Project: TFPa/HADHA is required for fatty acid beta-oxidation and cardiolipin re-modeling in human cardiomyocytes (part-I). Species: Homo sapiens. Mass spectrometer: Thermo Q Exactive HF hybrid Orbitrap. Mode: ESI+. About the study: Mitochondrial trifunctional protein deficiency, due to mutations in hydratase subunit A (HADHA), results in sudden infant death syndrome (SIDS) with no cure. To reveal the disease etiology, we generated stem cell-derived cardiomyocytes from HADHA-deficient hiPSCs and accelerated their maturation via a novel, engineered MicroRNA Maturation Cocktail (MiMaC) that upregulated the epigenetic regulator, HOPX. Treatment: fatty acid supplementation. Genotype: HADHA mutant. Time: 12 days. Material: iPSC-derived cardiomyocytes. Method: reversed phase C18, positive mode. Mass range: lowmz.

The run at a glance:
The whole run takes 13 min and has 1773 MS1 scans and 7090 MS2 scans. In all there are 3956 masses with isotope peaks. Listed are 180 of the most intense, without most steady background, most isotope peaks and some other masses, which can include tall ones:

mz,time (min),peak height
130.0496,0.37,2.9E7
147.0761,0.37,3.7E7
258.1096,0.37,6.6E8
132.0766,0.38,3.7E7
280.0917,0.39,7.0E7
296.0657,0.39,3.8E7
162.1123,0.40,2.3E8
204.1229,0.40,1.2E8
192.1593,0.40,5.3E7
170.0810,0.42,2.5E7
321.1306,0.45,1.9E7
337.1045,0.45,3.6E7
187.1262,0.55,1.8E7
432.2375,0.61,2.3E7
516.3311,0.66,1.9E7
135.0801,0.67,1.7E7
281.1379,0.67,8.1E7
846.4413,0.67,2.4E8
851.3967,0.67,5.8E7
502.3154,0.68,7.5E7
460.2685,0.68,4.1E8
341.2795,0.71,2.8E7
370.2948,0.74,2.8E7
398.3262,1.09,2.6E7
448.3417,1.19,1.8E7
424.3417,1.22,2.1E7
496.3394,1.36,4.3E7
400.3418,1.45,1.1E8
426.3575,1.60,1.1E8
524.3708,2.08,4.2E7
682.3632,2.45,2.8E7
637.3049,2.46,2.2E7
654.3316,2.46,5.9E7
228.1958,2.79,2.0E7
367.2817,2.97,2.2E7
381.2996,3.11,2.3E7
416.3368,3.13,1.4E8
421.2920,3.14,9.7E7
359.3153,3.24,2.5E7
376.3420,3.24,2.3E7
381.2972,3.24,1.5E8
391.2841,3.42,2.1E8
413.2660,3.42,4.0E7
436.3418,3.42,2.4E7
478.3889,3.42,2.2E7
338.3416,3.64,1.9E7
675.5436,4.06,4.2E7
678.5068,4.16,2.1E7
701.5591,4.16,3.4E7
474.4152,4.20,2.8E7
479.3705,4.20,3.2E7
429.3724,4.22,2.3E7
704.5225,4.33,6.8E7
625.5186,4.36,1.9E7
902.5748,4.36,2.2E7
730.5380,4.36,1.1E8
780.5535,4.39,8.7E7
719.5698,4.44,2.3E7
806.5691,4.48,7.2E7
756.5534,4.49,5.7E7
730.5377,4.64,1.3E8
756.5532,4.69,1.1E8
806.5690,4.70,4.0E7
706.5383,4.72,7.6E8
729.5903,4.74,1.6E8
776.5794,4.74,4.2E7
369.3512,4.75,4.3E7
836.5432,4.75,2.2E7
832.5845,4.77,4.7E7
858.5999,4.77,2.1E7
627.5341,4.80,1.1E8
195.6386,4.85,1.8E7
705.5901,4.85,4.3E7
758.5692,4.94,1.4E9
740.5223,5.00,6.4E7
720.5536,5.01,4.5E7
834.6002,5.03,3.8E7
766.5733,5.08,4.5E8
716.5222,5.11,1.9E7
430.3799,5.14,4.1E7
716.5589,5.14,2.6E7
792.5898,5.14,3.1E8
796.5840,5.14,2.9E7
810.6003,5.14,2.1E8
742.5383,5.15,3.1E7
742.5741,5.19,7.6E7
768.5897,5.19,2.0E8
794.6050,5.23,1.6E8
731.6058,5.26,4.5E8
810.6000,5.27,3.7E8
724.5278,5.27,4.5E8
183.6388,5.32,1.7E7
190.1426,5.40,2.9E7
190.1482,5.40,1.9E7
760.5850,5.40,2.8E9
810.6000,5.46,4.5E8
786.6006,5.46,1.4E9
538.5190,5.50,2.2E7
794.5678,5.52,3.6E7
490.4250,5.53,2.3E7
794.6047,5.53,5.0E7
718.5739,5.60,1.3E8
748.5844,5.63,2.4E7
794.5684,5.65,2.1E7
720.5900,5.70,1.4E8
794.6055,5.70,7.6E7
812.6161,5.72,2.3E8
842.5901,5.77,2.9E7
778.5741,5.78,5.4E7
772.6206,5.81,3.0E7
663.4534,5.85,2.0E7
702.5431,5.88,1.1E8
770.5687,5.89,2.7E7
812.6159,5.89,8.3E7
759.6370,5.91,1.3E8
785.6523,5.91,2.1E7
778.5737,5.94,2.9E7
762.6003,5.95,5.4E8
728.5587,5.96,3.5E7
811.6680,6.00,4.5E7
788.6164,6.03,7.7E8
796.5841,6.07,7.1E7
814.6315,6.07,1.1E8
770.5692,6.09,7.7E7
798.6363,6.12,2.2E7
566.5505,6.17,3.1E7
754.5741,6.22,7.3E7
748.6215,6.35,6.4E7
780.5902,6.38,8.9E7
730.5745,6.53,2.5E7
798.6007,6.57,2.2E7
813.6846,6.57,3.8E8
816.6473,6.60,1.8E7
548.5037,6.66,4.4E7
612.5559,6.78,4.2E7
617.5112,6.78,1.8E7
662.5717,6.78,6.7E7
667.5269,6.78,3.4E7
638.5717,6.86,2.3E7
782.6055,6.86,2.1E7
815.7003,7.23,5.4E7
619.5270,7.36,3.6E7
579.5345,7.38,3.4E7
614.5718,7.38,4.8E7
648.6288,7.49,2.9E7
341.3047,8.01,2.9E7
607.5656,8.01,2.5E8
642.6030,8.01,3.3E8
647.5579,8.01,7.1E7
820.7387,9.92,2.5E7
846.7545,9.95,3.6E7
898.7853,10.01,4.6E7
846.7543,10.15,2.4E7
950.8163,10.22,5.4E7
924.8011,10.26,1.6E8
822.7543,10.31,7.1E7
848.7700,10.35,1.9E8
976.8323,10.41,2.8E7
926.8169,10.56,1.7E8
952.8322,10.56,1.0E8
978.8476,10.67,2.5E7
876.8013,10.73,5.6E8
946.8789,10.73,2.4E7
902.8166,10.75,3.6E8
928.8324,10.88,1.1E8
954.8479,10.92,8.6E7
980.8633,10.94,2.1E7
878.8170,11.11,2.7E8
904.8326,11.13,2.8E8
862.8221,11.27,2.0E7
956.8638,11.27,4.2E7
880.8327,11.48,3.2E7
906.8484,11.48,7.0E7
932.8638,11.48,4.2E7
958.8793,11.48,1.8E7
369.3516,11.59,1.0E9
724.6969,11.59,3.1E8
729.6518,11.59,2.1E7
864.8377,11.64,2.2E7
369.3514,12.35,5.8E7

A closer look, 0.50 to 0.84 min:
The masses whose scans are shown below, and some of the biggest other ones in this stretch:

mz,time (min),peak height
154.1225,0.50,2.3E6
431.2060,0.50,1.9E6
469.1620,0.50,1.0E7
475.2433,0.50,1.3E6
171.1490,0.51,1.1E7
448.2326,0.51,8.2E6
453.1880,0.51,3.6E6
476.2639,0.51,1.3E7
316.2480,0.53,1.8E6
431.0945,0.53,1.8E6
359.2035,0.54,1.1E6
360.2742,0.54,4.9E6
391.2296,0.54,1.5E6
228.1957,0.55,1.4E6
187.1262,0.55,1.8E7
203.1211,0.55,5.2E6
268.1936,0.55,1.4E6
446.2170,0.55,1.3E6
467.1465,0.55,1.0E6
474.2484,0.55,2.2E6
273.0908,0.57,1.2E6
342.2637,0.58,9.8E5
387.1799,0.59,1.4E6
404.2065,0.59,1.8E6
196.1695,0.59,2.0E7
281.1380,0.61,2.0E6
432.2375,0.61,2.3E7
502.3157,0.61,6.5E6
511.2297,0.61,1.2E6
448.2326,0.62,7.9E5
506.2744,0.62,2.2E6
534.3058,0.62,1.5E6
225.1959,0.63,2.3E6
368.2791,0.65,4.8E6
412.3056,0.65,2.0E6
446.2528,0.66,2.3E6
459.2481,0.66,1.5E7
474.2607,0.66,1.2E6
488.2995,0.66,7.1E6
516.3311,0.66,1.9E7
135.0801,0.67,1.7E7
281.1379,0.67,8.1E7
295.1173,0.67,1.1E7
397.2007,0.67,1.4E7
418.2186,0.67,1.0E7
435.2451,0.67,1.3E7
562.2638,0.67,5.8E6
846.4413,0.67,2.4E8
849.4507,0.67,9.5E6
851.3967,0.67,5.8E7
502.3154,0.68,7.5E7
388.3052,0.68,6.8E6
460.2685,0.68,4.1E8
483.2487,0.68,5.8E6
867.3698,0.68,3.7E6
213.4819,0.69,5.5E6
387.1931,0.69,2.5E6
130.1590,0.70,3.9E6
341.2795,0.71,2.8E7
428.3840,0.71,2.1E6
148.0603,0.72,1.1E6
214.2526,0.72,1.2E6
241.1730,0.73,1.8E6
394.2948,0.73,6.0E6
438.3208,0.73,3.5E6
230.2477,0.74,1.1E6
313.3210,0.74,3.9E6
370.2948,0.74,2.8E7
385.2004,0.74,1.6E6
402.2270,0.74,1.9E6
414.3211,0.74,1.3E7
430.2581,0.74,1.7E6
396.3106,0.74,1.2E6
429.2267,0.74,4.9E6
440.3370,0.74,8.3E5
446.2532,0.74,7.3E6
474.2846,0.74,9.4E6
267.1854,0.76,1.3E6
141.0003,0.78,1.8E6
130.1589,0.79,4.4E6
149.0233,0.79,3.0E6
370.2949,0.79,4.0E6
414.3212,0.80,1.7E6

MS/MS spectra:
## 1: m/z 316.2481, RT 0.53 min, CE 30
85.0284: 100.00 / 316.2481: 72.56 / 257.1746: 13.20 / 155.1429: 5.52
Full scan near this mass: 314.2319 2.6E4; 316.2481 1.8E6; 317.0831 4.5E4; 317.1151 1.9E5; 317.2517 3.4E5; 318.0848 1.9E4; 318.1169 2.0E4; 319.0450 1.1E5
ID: Ion formula C17H34NO4+; adduct and structure open. Class: Fatty Acyls.
Peak formulas, by exact mass: 316.2481: C17H34NO4+ (precursor); 257.1746: C14H25O4+ (loss of C3H9N); 155.1429: C10H19O+ (loss of C7H15NO3); 85.0284: C4H5O2+

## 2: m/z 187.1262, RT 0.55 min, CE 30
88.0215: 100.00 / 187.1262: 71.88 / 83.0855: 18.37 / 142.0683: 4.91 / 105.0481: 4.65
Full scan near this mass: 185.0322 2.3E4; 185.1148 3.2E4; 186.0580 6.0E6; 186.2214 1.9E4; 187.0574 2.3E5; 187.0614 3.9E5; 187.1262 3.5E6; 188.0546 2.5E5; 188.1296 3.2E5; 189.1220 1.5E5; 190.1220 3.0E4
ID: Likely 3-cyclohexyl-1,1-dimethylthiourea, CN(C)C(=S)NC1CCCCC1 (C9H18N2S, [M+H]+).
Chance of each structure for C9H18N2S [M+H]+: 3-cyclohexyl-1,1-dimethylthiourea, CN(C)C(=S)NC1CCCCC1: 0.76; none of these: 0.24
Peak formulas, by exact mass: 187.1262: C9H19N2S+ (precursor); 142.0683: C7H12NS+ (loss of C2H7N); 105.0481: C3H9N2S+ (loss of C6H10); 88.0215: C3H6NS+ (loss of C6H13N); 83.0855: C6H11+ (loss of C3H8N2S)

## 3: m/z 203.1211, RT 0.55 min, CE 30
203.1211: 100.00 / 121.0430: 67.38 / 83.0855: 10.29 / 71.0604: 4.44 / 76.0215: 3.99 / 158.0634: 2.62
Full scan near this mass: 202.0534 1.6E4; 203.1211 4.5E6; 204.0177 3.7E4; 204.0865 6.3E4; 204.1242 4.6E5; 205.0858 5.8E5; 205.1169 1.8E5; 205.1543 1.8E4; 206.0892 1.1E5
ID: Ion C9H19N2OS+, likely [M+H]+ of C9H18N2OS; structure open.
Peak formulas, by exact mass: 203.1211: C9H19N2OS+ (precursor); 121.0430: C3H9N2OS+ (loss of C6H10); 83.0855: C6H11+ (loss of C3H8N2OS); 76.0215: C2H6NS+ (loss of C7H13NO); 71.0604: C3H7N2+ (loss of C6H12OS)

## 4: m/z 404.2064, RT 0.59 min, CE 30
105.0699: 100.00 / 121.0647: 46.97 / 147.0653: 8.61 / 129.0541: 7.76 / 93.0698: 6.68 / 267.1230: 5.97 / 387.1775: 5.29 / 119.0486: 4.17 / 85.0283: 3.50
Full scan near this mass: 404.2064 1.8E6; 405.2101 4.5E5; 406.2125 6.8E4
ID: Ion C22H30NO6+, likely [M+NH4]+ of C22H26O6; structure open.
Chance of each structure for C22H26O6 [M+NH4]+: Cc1ccc(C2OC3COC(c4ccc(C)cc4)OC3C(C(O)CO)O2)cc1: 0.47; Cc1ccc(C2OCC(C(O)C(O)C3COC(c4ccc(C)cc4)O3)O2)cc1: 0.09; Cc1ccccc1C1OC2COC(c3ccccc3C)OC2C(C(O)CO)O1: 0.04; Cc1ccc(C2OCC(C3OC(c4ccc(C)cc4)OC3C(O)CO)O2)cc1: 0.03; none of these: 0.37
Peak formulas, by exact mass: 267.1230: C14H19O5+ (loss of C8H11NO); 147.0653: C6H11O4+; 129.0541: C6H9O3+; 121.0647: C8H9O+; 119.0486: C8H7O+; 105.0699: C8H9+; 93.0698: C7H9+

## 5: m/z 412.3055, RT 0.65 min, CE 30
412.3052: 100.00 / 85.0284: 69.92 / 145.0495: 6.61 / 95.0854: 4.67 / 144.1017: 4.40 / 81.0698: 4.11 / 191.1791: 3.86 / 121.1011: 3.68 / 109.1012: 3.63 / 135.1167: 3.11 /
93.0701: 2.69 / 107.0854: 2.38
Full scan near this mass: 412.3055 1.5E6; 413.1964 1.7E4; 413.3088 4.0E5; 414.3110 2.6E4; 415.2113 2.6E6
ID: CAR 16:2;O, C23H41NO5, [M+H]+; acylcarnitine by its class-specific fragments. The places of the oxygens and of any double bond are not determined.
Peak formulas, by exact mass: 412.3052: C23H42NO5+ (precursor); 191.1791: C14H23+; 145.0495: C6H9O4+; 144.1017: C7H14NO2+; 135.1167: C10H15+; 121.1011: C9H13+; 109.1012: C8H13+; 95.0854: C7H11+; 85.0284: C4H5O2+; 81.0698: C6H9+

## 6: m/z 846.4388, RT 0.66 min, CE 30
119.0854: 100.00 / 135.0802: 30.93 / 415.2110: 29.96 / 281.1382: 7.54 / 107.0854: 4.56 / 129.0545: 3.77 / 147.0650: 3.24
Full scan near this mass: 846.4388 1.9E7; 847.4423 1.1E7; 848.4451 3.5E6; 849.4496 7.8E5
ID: Ion C48H64NO12+, likely [2M+NH4]+ of C24H30O6; structure open. Another ion of the same compound would help confirm this.
Peak formulas, by exact mass: 415.2110: C24H31O6+; 281.1382: C15H21O5+; 135.0802: C9H11O+; 119.0854: C9H11+; 107.0854: C8H11+

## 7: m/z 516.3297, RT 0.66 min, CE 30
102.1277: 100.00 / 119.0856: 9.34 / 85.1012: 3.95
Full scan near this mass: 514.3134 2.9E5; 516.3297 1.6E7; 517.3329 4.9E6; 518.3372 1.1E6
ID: Fragments with one fitting formula: 119.0856 C9H11+, 102.1277 C6H16N+. Tentative formulas, best first: C28H47NNaO6+, score 0.16.

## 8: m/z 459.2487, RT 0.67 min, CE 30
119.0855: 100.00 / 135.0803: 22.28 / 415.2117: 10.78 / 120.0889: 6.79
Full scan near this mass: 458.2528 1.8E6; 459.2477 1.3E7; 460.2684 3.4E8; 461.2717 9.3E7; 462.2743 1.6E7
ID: Tentative formulas, best first: C25H35N2O6+, score 0.83. If right, neutral C25H34N2O6, [M+H]+. If C25H35N2O6+: assigned product ions: 415.2117 C24H31O6+, 135.0803 C9H11O+, 119.0855 C9H11+.

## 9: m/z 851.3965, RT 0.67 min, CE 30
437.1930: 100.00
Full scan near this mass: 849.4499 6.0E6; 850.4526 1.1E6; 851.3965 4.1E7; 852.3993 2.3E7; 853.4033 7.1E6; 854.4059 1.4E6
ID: Appears at about the same time as scan 6, and the two masses fit one molecule, C24H30O6, as [2M+NH4]+ there and [2M+Na]+ here. That would make the ion C48H60NaO12+.
Peak formulas, by exact mass: 437.1930: C24H30NaO6+

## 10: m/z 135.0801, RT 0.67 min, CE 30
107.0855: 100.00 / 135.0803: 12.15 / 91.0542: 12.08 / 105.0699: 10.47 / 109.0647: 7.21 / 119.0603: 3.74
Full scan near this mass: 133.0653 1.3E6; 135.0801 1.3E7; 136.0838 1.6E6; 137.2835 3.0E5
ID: Comes out with scan 6, which has this ion among its fragments, so it may be a piece broken off in the ion source. Without that clue: Ion C9H11O+, likely [M+H]+ of C9H10O; structure open.
Chance of each structure for C9H10O [M+H]+: 3,4-Dimethylbenzaldehyde, Cc1ccc(C=O)cc1C: 0.15; 2,4-Dimethylbenzaldehyde, Cc1ccc(C=O)c(C)c1: 0.07; 3,5-Dimethylbenzaldehyde, Cc1cc(C)cc(C=O)c1: 0.04; none of these: 0.74
Peak formulas, by exact mass: 135.0803: C9H11O+ (precursor); 109.0647: C7H9O+ (loss of C2H2); 107.0855: C8H11+ (loss of CO); 105.0699: C8H9+ (loss of CH2O); 91.0542: C7H7+ (loss of C2H4O)

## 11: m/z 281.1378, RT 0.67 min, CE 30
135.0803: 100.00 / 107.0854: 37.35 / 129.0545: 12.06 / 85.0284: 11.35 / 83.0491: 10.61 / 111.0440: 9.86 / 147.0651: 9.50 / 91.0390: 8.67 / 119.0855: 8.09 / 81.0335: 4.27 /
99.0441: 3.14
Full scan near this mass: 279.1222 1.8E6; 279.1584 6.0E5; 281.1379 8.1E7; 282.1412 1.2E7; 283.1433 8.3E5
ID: Ion formula C15H21O5+; adduct and structure open.
Chance of each structure for C15H22O6 [M+H-H2O]+: Cc1ccc(C2OC(CO)C(O)C(C(O)CO)O2)cc1C: 0.09; Cc1ccc(C2OCC(O)C(C(O)C(O)CO)O2)c(C)c1: 0.05; none of these: 0.86
Peak formulas, by exact mass: 147.0651: C6H11O4+ (loss of C9H10O); 135.0803: C9H11O+ (loss of C6H10O4); 129.0545: C6H9O3+ (loss of C9H12O2); 119.0855: C9H11+ (loss of C6H10O5); 111.0440: C6H7O2+ (loss of C9H14O3); 107.0854: C8H11+ (loss of C7H10O5); 91.0390: C3H7O3+ (loss of C12H14O2); 85.0284: C4H5O2+ (loss of C11H16O3); 83.0491: C5H7O+ (loss of C10H14O4); 81.0335: C5H5O+

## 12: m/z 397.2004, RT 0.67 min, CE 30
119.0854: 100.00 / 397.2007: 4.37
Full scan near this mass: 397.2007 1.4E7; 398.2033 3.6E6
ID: Comes out with scan 6, and together they fit one molecule, C24H30O6, as [2M+NH4]+ there and [M+H-H2O]+ here. So this ion is probably C24H29O5+.
Chance of each structure for C24H30O6 [M+H-H2O]+: Dimethyldibenzylidene sorbitol, Cc1ccc(C2OC3COC(c4ccc(C)c(C)c4)OC3C(C(O)CO)O2)cc1C: 0.21; Cc1ccc(C)c(C2OC3COC(c4cc(C)ccc4C)OC3C(C(O)CO)O2)c1: 0.07; none of these: 0.72
Peak formulas, by exact mass: 397.2007: C24H29O5+ (precursor); 119.0854: C9H11+

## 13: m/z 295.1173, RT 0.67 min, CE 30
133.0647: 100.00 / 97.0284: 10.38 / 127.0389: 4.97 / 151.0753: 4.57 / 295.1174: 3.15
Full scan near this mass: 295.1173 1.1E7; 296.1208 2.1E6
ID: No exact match. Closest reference: 1-O-trans-cinnamoyl-beta-D-glucopyranose, O=C(C=Cc1ccccc1)OC1OC(CO)C(O)C(O)C1O ([M+H-H2O]+ 293.1020), shifted by +2.0157 (+H2). 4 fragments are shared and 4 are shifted. That gives C15H19O6+. The scaffold is a hypothesis.
Peak formulas, by exact mass: 295.1174: C15H19O6+ (precursor); 151.0753: C9H11O2+ (loss of C6H8O4); 133.0647: C9H9O+ (loss of C6H10O5); 127.0389: C6H7O3+ (loss of C9H12O3); 97.0284: C5H5O2+ (loss of C10H14O4)

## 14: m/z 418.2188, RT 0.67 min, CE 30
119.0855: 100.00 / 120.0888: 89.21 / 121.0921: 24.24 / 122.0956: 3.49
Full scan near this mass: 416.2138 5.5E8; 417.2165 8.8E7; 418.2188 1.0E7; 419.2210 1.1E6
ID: Fragments with one fitting formula: 119.0855 C9H11+. Tentative formulas, best first: C18H32N3O8+, score 0.09.

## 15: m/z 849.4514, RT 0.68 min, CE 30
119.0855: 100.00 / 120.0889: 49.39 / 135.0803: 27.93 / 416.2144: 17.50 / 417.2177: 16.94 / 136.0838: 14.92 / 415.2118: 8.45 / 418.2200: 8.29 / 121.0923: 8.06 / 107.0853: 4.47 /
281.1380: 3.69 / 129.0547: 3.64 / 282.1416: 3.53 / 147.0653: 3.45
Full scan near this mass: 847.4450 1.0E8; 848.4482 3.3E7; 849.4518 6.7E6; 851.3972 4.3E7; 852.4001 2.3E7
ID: Fragments with one fitting formula: 135.0803 C9H11O+, 119.0855 C9H11+.

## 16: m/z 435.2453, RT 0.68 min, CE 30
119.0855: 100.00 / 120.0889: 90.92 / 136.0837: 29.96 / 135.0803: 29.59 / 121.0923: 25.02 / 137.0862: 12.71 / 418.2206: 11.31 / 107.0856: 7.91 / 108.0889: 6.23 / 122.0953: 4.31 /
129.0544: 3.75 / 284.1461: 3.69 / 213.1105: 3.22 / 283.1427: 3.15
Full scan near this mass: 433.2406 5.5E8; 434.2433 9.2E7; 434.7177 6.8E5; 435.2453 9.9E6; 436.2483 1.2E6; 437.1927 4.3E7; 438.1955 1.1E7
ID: Fragments with one fitting formula: 135.0803 C9H11O+, 119.0855 C9H11+, 107.0856 C8H11+. Tentative formulas, best first: C18H35N4O8+, score 0.23.

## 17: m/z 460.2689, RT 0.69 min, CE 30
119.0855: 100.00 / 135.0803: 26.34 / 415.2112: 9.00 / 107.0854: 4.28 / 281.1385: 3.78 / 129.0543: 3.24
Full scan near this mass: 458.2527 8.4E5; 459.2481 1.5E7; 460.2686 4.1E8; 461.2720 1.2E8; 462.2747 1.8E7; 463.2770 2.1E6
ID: Precursor ion composition C26H38NO6+; no structure assigned.
Peak formulas, by exact mass: 415.2112: C24H31O6+ (loss of C2H7N); 135.0803: C9H11O+; 119.0855: C9H11+; 107.0854: C8H11+

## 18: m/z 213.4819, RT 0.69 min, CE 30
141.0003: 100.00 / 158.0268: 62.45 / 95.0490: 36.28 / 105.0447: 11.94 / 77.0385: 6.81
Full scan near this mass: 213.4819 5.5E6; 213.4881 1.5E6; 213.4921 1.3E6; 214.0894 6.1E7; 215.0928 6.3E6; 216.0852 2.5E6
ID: Unknown.

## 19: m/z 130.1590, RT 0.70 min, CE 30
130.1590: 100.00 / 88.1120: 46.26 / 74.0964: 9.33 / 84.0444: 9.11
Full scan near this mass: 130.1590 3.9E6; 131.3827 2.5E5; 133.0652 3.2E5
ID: Ion formula C8H20N+; adduct and structure open. Class: Organonitrogen compounds.
Peak formulas, by exact mass: 130.1590: C8H20N+ (precursor); 88.1120: C5H14N+ (loss of C3H6); 74.0964: C4H12N+ (loss of C4H8)

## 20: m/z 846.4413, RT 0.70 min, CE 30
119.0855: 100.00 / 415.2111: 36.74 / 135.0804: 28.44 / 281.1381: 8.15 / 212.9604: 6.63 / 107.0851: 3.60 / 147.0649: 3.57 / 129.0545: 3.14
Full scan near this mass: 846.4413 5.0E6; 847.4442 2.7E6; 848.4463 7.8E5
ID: Ion C48H64NO12+, likely [2M+NH4]+ of C24H30O6; structure open. Another ion of the same compound would help confirm this.
Peak formulas, by exact mass: 415.2111: C24H31O6+; 281.1381: C15H21O5+; 135.0804: C9H11O+; 119.0855: C9H11+

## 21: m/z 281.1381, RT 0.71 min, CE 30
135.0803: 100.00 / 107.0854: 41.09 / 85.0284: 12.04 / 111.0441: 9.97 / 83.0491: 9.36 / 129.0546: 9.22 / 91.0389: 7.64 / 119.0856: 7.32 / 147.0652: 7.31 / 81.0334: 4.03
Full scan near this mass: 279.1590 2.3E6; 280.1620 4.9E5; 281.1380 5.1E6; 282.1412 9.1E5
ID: Ion formula C15H21O5+; adduct and structure open.
Chance of each structure for C15H22O6 [M+H-H2O]+: Cc1ccc(C2OC(CO)C(O)C(C(O)CO)O2)cc1C: 0.09; Cc1ccc(C2OCC(O)C(C(O)C(O)CO)O2)c(C)c1: 0.05; none of these: 0.86
Peak formulas, by exact mass: 147.0652: C6H11O4+ (loss of C9H10O); 135.0803: C9H11O+ (loss of C6H10O4); 129.0546: C6H9O3+ (loss of C9H12O2); 119.0856: C9H11+ (loss of C6H10O5); 111.0441: C6H7O2+ (loss of C9H14O3); 107.0854: C8H11+ (loss of C7H10O5); 91.0389: C3H7O3+ (loss of C12H14O2); 85.0284: C4H5O2+ (loss of C11H16O3); 83.0491: C5H7O+ (loss of C10H14O4); 81.0334: C5H5O+

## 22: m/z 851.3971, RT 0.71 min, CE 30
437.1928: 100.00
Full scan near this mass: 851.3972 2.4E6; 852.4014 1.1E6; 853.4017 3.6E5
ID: Elutes with scan 6, and together they fit one molecule, C24H30O6, as [2M+NH4]+ there and [2M+Na]+ here. So this ion is probably C48H60NaO12+.
Peak formulas, by exact mass: 437.1928: C24H30NaO6+

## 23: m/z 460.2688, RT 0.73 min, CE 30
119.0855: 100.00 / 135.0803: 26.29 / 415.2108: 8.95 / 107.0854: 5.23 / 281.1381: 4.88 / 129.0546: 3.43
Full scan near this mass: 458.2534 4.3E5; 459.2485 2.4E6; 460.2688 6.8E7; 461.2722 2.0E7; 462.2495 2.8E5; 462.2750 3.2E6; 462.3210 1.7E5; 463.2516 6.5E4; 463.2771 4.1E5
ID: Precursor ion composition C26H38NO6+; no structure assigned.
Peak formulas, by exact mass: 415.2108: C24H31O6+ (loss of C2H7N); 281.1381: C15H21O5+ (loss of C11H17NO); 135.0803: C9H11O+; 119.0855: C9H11+; 107.0854: C8H11+

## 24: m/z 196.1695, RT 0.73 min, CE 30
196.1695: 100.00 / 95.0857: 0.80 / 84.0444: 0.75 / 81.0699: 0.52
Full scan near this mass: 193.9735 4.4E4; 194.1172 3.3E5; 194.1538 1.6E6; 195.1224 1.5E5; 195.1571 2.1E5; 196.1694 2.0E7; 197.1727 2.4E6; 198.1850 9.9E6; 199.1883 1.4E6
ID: Ion formula C12H22NO+; adduct and structure open.
Peak formulas, by exact mass: 196.1695: C12H22NO+ (precursor); 95.0857: C7H11+ (loss of C5H11NO); 84.0444: C4H6NO+ (loss of C8H16); 81.0699: C6H9+ (loss of C6H13NO)

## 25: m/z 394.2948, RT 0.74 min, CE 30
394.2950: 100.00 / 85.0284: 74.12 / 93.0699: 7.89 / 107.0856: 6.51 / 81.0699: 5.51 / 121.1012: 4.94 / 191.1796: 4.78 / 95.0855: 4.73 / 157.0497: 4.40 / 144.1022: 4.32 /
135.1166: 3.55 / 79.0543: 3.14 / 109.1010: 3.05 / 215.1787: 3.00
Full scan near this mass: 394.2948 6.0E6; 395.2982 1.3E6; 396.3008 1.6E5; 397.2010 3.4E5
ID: Ion formula C23H40NO4+; adduct and structure open. Class: Fatty Acyls.
Peak formulas, by exact mass: 394.2950: C23H40NO4+ (precursor); 215.1787: C16H23+ (loss of C7H17NO4); 191.1796: C14H23+; 157.0497: C7H9O4+; 144.1022: C7H14NO2+; 135.1166: C10H15+; 121.1012: C9H13+; 109.1010: C8H13+; 107.0856: C8H11+; 95.0855: C7H11+; 93.0699: C7H9+; 85.0284: C4H5O2+; 81.0699: C6H9+; 79.0543: C6H7+

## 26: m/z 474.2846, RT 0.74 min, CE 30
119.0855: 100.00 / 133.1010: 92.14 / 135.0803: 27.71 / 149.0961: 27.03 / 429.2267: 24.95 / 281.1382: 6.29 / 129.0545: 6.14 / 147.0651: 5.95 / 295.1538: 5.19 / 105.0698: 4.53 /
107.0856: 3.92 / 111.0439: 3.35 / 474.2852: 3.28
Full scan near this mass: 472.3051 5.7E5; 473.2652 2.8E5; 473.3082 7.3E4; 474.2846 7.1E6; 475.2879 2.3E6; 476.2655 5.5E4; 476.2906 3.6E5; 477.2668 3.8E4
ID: Tentative composition C27H40NO6+.
Peak formulas, by exact mass: 474.2852: C27H40NO6+ (precursor); 429.2267: C25H33O6+ (loss of C2H7N); 295.1538: C16H23O5+ (loss of C11H17NO); 281.1382: C15H21O5+ (loss of C12H19NO); 149.0961: C10H13O+; 147.0651: C6H11O4+; 135.0803: C9H11O+; 133.1010: C10H13+; 129.0545: C6H9O3+; 119.0855: C9H11+; 105.0698: C8H9+

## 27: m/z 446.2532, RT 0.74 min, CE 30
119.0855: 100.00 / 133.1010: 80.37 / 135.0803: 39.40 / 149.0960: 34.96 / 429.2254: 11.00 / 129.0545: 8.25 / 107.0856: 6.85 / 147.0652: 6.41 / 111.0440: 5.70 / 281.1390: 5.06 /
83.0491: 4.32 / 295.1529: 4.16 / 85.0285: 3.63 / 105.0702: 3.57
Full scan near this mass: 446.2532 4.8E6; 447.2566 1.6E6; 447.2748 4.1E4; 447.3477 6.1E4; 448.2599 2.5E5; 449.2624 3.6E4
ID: Ion C25H36NO6+, likely [M+NH4]+ of C25H32O6; structure open.
Chance of each structure for C25H32O6 [M+NH4]+: Cc1ccc(C2OC3COC(c4ccc(C(C)C)cc4)OC3C(C(O)CO)O2)cc1C: 0.12; Cc1ccc(C2OCC3OC(c4ccc(C(C)C)cc4)OC(C(O)CO)C3O2)cc1C: 0.04; none of these: 0.84
Peak formulas, by exact mass: 295.1529: C16H23O5+ (loss of C9H13NO); 281.1390: C15H21O5+ (loss of C10H15NO); 149.0960: C10H13O+; 147.0652: C6H11O4+; 135.0803: C9H11O+; 133.1010: C10H13+; 129.0545: C6H9O3+; 119.0855: C9H11+; 111.0440: C6H7O2+; 107.0856: C8H11+; 83.0491: C5H7O+

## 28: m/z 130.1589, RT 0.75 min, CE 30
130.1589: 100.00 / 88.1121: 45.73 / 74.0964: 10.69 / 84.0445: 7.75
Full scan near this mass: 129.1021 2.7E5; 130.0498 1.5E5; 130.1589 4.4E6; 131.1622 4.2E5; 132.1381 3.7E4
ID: Ion formula C8H20N+; adduct and structure open. Class: Organonitrogen compounds.
Peak formulas, by exact mass: 130.1589: C8H20N+ (precursor); 88.1121: C5H14N+ (loss of C3H6); 74.0964: C4H12N+ (loss of C4H8)

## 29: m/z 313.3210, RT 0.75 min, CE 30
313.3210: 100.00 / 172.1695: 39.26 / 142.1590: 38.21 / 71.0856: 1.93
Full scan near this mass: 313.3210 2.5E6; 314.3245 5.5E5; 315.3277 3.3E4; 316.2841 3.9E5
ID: Ion C19H41N2O+, likely [M+H]+ of C19H40N2O; structure open. Class: Carboxylic acids and derivatives.
Chance of each structure for C19H40N2O [M+H]+: CCCCCCCCNCCC(=O)NCCCCCCCC (in silico): 0.10; none of these: 0.90
Peak formulas, by exact mass: 313.3210: C19H41N2O+ (precursor); 172.1695: C10H22NO+ (loss of C9H19N); 142.1590: C9H20N+ (loss of C10H21NO); 71.0856: C5H11+

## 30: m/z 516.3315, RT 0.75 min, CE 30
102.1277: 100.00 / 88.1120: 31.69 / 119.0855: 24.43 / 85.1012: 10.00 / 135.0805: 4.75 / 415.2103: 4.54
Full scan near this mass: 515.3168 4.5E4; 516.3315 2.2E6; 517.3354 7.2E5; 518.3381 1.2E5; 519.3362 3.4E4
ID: Formula only (level 4): ion C30H46NO6+; adduct uncertain.
Peak formulas, by exact mass: 415.2103: C24H31O6+ (loss of C6H15N); 135.0805: C9H11O+; 119.0855: C9H11+; 102.1277: C6H16N+; 88.1120: C5H14N+; 85.1012: C6H13+

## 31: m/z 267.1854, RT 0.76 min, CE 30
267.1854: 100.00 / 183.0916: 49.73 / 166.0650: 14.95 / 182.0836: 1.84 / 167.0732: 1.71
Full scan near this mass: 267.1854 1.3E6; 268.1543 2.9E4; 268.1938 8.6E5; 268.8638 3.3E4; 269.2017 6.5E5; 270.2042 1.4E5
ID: Ion formula C18H23N2+; adduct and structure open.
Chance of each structure for C18H22N2 [M+H]+: CC(C)CC(C)N=C1C=CC(=Nc2ccccc2)C=C1: 0.30; CCC(C)C(C)N=C1C=CC(=Nc2ccccc2)C=C1: 0.04; none of these: 0.66
Peak formulas, by exact mass: 267.1854: C18H23N2+ (precursor); 183.0916: C12H11N2+ (loss of C6H12); 166.0650: C12H8N+ (loss of C6H15N)

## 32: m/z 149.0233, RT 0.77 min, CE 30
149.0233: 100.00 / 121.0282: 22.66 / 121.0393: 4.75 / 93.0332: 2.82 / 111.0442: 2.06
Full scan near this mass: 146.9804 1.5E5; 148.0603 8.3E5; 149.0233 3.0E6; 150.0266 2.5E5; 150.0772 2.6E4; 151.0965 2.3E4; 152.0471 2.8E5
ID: Ion formula C8H5O3+; adduct and structure open.
Peak formulas, by exact mass: 149.0233: C8H5O3+ (precursor); 121.0282: C7H5O2+ (loss of CO); 93.0332: C6H5O+ (loss of C2O2)

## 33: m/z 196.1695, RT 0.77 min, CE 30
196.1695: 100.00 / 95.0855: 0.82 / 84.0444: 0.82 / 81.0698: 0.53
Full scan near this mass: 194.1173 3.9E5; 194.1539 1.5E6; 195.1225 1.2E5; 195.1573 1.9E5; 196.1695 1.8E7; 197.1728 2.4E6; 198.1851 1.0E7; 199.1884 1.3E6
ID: Ion formula C12H22NO+; adduct and structure open.
Peak formulas, by exact mass: 196.1695: C12H22NO+ (precursor); 95.0855: C7H11+ (loss of C5H11NO); 84.0444: C4H6NO+ (loss of C8H16); 81.0698: C6H9+ (loss of C6H13NO)

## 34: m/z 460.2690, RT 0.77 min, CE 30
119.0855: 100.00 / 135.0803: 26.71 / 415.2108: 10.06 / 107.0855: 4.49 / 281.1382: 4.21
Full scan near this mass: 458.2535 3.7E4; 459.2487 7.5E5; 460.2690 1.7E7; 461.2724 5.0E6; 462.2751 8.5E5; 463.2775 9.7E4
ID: Precursor ion composition C26H38NO6+; no structure assigned.
Peak formulas, by exact mass: 415.2108: C24H31O6+ (loss of C2H7N); 281.1382: C15H21O5+ (loss of C11H17NO); 135.0803: C9H11O+; 119.0855: C9H11+; 107.0855: C8H11+

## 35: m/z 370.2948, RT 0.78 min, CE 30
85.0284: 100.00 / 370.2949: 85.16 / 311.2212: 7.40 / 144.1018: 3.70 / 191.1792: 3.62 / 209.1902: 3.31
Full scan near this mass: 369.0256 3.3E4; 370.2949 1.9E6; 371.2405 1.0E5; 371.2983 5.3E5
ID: Fragments are those of a acylcarnitine. Mass fits CAR 14:1, C21H39NO4, as [M+H]+.
Peak formulas, by exact mass: 370.2949: C21H40NO4+ (precursor); 311.2212: C18H31O4+ (loss of C3H9N); 85.0284: C4H5O2+

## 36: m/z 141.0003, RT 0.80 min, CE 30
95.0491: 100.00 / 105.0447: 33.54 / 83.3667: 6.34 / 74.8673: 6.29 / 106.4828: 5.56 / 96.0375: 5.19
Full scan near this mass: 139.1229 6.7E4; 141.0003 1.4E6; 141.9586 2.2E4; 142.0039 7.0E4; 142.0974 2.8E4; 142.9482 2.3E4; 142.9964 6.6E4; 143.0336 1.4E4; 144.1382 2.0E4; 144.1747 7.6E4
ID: Ion formula C6H5O2S+; adduct and structure open. A better scan would help confirm this. Much of the strong signal is not assigned to this ion.

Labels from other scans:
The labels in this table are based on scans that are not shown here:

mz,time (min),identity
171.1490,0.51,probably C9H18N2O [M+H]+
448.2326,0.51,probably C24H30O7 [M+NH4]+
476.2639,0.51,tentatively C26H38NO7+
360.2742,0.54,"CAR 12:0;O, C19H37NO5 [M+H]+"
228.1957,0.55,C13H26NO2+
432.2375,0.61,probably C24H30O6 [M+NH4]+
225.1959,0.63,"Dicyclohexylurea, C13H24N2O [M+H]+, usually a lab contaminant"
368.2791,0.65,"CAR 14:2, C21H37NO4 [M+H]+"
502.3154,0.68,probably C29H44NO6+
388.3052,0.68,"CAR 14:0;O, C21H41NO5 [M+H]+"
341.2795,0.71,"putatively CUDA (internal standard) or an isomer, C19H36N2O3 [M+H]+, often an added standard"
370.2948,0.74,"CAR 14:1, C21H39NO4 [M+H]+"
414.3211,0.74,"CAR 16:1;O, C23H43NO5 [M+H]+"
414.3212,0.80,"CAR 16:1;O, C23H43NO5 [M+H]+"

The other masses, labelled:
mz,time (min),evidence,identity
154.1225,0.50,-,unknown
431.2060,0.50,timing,probably [M+H]+ of the molecule that gives 448.2326 (C24H30O7)
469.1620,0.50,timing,probably [M+K]+ of the molecule that gives 448.2326 (C24H30O7)
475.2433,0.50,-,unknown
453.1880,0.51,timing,probably [M+Na]+ of the molecule that gives 448.2326 (C24H30O7)
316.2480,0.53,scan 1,C17H34NO4+
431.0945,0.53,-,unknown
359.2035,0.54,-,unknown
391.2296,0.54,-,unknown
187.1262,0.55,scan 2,"likely 3-cyclohexyl-1,1-dimethylthiourea, C9H18N2S [M+H]+"
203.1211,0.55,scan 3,probably C9H18N2OS [M+H]+
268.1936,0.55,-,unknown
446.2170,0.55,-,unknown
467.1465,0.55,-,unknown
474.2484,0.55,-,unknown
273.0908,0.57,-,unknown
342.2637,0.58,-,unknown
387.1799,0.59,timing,probably [M+H]+ of the molecule that gives 404.2065 (C22H26O6)
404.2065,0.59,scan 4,probably C22H26O6 [M+NH4]+
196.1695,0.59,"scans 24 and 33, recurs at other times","C12H22NO+ (perhaps background, or a peak's tail)"
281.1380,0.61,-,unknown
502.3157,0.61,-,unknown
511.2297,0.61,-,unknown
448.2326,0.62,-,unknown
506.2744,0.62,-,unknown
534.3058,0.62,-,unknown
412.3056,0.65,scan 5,"CAR 16:2;O, C23H41NO5 [M+H]+"
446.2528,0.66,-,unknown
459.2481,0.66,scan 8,unknown
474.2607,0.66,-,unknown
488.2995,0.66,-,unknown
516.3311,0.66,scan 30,C30H46NO6+
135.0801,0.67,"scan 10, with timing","C9H11O+, probably an in-source fragment of the molecule that gives 846.4413 (C24H30O6)"
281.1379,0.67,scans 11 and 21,C15H21O5+
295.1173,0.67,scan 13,C15H19O6+
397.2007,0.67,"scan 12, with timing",probably [M+H-H2O]+ of the molecule that gives 846.4413 (C24H30O6)
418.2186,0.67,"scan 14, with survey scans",probably an isotope peak of 415.2108
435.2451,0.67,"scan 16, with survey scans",probably an isotope peak of 432.2375
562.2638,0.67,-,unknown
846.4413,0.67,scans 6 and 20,probably C24H30O6 [2M+NH4]+
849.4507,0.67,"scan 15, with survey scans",probably an isotope peak of 846.4413
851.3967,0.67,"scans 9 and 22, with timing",probably [2M+Na]+ of the molecule that gives 846.4413 (C24H30O6)
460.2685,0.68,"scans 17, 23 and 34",C26H38NO6+
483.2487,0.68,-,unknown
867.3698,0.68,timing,probably [2M+K]+ of the molecule that gives 846.4413 (C24H30O6)
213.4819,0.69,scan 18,unknown
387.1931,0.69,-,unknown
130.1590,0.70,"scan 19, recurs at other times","C8H20N+ (perhaps background, or a peak's tail)"
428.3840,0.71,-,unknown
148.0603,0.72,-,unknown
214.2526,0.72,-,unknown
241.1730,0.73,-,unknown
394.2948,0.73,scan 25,C23H40NO4+
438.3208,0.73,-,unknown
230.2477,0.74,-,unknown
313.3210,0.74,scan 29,probably C19H40N2O [M+H]+
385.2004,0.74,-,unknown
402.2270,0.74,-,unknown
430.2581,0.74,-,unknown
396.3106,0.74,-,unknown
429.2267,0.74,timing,probably [M+H]+ of the molecule that gives 446.2532 (C25H32O6)
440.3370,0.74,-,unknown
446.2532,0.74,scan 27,probably C25H32O6 [M+NH4]+
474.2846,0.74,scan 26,tentatively C27H40NO6+
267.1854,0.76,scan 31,C18H23N2+
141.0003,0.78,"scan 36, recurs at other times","probably C6H5O2S+ (the spectrum may be mixed) (perhaps background, or a peak's tail)"
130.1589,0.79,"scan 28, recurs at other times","C8H20N+ (perhaps background, or a peak's tail)"
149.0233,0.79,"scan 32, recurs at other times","C8H5O3+ (perhaps background, or a peak's tail)"
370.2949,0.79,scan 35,"CAR 14:1, C21H39NO4 [M+H]+"

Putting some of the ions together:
- At 0.51 min, 4 masses probably come from one molecule, C24H30O7: 448.2326 [M+NH4]+, 431.2060 [M+H]+, 453.1880 [M+Na]+ and 469.1620 [M+K]+.
- At 0.59 min, 2 masses probably come from one molecule, C22H26O6: 404.2065 [M+NH4]+ and 387.1799 [M+H]+.
- At 0.67 min, 5 masses probably come from one molecule, C24H30O6: 846.4413 [2M+NH4]+, 397.2007 [M+H-H2O]+, 851.3967 [2M+Na]+, 867.3698 [2M+K]+ and 135.0801 fragment.
- At 0.74 min, 2 masses probably come from one molecule, C25H32O6: 446.2532 [M+NH4]+ and 429.2267 [M+H]+.